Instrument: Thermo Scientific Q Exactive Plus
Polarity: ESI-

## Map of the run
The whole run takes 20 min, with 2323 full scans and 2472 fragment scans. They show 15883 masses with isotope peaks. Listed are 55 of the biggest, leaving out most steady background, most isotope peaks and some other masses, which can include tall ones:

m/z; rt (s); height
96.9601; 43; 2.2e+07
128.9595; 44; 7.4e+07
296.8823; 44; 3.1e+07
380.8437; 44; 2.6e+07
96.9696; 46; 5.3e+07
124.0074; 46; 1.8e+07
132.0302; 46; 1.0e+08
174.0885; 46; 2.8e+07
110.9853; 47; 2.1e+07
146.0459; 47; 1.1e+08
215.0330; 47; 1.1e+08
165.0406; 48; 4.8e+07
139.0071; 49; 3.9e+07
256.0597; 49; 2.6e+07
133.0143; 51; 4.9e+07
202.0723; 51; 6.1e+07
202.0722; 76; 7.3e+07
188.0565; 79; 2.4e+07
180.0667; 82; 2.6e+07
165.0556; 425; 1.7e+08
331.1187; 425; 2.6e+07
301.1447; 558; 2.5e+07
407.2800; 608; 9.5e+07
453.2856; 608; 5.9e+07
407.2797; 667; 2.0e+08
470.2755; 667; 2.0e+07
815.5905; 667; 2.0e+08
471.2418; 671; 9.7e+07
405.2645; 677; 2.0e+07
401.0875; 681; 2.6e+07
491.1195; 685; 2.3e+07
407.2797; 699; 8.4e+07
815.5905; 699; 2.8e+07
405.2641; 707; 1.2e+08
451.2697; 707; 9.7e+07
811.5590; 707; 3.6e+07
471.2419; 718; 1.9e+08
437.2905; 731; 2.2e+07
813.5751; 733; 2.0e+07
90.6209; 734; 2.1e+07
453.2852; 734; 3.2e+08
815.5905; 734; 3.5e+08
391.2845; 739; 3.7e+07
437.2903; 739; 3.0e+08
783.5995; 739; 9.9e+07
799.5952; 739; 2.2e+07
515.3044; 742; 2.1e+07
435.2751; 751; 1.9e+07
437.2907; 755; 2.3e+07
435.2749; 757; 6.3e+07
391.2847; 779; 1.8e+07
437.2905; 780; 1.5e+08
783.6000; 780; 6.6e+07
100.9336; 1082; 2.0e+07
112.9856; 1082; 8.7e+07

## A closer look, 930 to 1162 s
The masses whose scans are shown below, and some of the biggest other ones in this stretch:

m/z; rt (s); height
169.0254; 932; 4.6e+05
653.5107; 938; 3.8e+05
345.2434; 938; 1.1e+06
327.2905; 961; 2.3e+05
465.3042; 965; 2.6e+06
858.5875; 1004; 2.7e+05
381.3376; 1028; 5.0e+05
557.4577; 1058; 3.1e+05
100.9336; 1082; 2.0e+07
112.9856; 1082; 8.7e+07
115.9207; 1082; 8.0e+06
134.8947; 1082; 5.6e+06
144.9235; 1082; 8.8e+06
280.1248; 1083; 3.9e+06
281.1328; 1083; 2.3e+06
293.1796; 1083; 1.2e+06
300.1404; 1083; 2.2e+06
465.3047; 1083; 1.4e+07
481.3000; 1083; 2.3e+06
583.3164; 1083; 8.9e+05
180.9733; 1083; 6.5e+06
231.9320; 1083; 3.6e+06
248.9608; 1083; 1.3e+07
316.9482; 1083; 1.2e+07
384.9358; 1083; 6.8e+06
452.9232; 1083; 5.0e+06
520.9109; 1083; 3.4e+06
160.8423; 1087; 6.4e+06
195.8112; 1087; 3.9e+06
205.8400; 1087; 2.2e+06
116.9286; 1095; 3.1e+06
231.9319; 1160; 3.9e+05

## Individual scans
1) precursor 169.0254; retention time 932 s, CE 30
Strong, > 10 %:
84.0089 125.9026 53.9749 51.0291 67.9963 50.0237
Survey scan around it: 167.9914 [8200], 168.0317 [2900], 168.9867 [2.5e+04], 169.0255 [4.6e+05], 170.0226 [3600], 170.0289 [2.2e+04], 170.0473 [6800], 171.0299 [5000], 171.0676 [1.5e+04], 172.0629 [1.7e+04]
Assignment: Ion formula probably C6H5N2O4-. Much of the strong signal is not assigned to this ion.

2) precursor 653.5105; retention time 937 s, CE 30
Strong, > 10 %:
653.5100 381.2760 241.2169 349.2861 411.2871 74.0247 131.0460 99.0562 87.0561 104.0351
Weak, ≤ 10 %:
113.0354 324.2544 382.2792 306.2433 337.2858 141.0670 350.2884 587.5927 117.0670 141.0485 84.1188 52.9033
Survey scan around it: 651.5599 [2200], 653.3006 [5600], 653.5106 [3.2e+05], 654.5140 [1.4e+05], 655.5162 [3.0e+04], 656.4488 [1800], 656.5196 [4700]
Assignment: Ion formula C37H69N2O7-; adduct and structure open. (p = 1.00). Class: Carboxylic acids and derivatives.
Peak assignments: 74.0247: C2H4NO2-; 87.0561: C3H7N2O-; 99.0562: C4H7N2O-; 104.0351: C3H6NO3-; 113.0354: C4H5N2O2-; 117.0670: C4H9N2O2-; 131.0460: C4H7N2O3-; 141.0670: C6H9N2O2-; 241.2169: C15H29O2-; 306.2433: C19H32NO2-; 324.2544: C19H34NO3-; 337.2858: C20H37N2O2-; 349.2861: C21H37N2O2-; 381.2760: C21H37N2O4-; 411.2871: C22H39N2O5-; 653.5100: C37H69N2O7- precursor

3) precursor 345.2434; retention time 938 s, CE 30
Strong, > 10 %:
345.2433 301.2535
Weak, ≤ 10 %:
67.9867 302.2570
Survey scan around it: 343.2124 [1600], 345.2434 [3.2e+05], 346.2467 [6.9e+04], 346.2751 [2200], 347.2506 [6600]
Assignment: Likely formula C22H34O3 ([M-H]-, ion C22H33O3-). (p = 0.95).
Peak assignments: 301.2535: C21H33O-; 345.2433: C22H33O3- precursor

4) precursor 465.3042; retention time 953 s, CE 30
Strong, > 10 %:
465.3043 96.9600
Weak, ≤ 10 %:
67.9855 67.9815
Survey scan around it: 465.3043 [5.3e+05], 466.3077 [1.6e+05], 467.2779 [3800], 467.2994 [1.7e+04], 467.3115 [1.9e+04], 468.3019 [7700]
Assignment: [M-H]- of C27H46O4S; probably cholesterol sulfate, CC(C)CCCC(C)C1CCC2C3CC=C4CC(OS(=O)(=O)O)CCC4(C)C3CCC12C or a near isomer. (p = 0.84). Class: Steroids and steroid derivatives.
Peak assignments: 96.9600: HO4S-; 465.3043: C27H45O4S- precursor
Ranked candidates for C27H46O4S [M-H]-: cholesterol sulfate, CC(C)CCCC(C)C1CCC2C3CC=C4CC(OS(=O)(=O)O)CCC4(C)C3CCC12C: 0.36; CC(CCC(C)(C)C)C1CCC2C3CC=C4CC(OS(=O)(=O)O)CCC4(C)C3CCC12C: 0.06; CCC(C)CCC(C)C1CCC2C3CC=C4CC(OS(=O)(=O)O)CCC4(C)C3CCC12C (in silico): 0.03; something else: 0.55

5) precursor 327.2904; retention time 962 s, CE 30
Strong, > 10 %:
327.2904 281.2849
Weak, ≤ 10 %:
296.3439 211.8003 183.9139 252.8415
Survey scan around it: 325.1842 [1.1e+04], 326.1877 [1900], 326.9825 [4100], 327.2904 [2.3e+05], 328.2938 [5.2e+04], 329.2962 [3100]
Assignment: Ion formula C20H39O3-; adduct and structure open. (p = 0.99). Class: Fatty Acyls.
Peak assignments: 281.2849: C19H37O-; 327.2904: C20H39O3- precursor

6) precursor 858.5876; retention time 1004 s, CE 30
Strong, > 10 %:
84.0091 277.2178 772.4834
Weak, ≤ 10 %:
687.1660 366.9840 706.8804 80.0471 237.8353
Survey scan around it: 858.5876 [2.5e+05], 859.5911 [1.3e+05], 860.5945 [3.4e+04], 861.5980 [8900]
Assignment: Tentatively the lipid PC 36:3;O (C44H82NO9P, [M+CH3COO]-). (p = 0.55).
Peak assignments: 84.0091: C3H2NO2-; 277.2178: C18H29O2-

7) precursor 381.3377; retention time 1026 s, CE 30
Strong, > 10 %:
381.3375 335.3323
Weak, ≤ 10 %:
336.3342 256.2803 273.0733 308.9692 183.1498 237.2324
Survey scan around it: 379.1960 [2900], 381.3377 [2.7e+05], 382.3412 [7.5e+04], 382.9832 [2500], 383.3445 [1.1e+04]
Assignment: Ion formula C24H45O3-; adduct and structure open. (p = 0.98). Class: Fatty Acyls.
Peak assignments: 335.3323: C23H43O-; 381.3375: C24H45O3- precursor

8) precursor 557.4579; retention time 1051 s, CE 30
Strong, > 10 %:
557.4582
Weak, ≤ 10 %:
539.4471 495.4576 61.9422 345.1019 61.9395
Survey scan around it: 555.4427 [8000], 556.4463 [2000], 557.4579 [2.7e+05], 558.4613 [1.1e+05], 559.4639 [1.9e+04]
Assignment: Ion formula C36H61O4-; adduct and structure open. (p = 0.93).
Peak assignments: 495.4576: C35H59O-; 539.4471: C36H59O3-; 557.4582: C36H61O4- precursor
Ranked candidates for C36H62O4 [M-H]-: CCCCCC1C=CC2C(C=CC(CCCCCCCC(=O)O)C2CCCCCCCC(=O)O)C1CCCCC: 0.12; CCCCCC1C=C2C(C=CC(CCCCCCCC(=O)O)C2CCCCCCCC(=O)O)CC1CCCCC: 0.09; CCCCCC=CCC1C(CCCCCC)C=CC(CCCCCCCC(=O)O)C12CCCCCCC2C(=O)O: 0.09; CCCCCCC1C=CC2(CCCCCCC2C(=O)O)C(C=CCCCCCCCC(=O)O)C1CCCCCC: 0.06; something else: 0.64

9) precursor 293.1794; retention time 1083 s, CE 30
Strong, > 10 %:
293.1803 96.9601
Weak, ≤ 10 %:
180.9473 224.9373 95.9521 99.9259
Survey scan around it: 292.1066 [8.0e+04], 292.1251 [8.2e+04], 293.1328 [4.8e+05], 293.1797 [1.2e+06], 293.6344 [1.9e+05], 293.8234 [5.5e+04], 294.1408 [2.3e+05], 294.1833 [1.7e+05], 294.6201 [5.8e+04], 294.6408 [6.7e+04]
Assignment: Likely formula C14H30O4S ([M-H]-, ion C14H29O4S-). (p = 0.95).
Peak assignments: 96.9601: HO4S-; 293.1803: C14H29O4S- precursor

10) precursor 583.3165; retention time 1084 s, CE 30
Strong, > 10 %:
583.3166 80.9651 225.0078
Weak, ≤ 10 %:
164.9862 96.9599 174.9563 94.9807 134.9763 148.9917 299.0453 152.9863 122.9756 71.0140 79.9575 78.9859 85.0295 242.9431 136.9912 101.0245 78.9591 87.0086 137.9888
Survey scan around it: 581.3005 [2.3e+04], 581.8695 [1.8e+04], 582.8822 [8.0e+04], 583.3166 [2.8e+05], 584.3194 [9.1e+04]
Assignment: Tentatively the lipid SQMG 18:0 (C27H52O11S, [M-H]-). (p = 0.52).
Peak assignments: 71.0140: C3H3O2-; 78.9859: CH3O2S-; 80.9651: HO3S-; 85.0295: C4H5O2-; 87.0086: C3H3O3-; 94.9807: CH3O3S-; 96.9599: HO4S-; 101.0245: C4H5O3-; 122.9756: C2H3O4S-; 134.9763: C3H3O4S-; 136.9912: C3H5O4S-; 148.9917: C4H5O4S-; 152.9863: C3H5O5S-; 164.9862: C4H5O5S-; 225.0078: C6H9O7S-; 583.3166: C27H51O11S- precursor

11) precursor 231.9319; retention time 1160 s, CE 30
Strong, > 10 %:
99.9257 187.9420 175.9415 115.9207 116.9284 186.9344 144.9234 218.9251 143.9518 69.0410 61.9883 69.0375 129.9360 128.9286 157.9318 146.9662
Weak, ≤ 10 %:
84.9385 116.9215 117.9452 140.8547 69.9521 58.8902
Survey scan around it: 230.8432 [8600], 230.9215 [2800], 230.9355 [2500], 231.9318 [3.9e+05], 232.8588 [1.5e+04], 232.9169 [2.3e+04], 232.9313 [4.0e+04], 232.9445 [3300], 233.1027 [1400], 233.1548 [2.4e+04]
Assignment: Likely inorganic or metal-containing ion. (p = 0.80)

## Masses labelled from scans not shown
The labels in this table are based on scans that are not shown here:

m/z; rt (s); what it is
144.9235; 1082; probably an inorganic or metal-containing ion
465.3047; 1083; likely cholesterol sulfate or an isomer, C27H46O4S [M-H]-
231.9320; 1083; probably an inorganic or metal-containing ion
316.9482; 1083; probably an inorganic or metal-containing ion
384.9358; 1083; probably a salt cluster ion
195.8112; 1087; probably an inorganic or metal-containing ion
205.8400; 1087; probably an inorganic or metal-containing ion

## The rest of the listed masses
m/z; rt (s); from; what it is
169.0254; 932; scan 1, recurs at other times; tentatively C6H5N2O4- (the spectrum may be mixed) (perhaps background, or a peak's tail)
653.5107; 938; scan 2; C37H69N2O7-
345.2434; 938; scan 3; probably C22H34O3 [M-H]-
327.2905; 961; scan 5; C20H39O3-
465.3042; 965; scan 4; likely cholesterol sulfate or an isomer, C27H46O4S [M-H]-
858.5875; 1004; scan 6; tentatively PC 36:3;O, C44H82NO9P [M+CH3COO]-
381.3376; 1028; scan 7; C24H45O3-
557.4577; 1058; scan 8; C36H61O4-
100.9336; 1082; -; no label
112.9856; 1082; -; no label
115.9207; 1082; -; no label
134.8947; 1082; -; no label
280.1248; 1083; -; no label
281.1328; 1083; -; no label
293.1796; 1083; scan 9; probably C14H30O4S [M-H]-
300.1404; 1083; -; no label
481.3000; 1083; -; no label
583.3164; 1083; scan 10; tentatively SQMG 18:0, C27H52O11S [M-H]-
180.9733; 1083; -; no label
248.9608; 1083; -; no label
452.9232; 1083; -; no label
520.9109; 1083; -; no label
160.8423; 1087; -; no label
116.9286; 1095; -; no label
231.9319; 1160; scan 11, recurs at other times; probably an inorganic or metal-containing ion (perhaps background, or a peak's tail)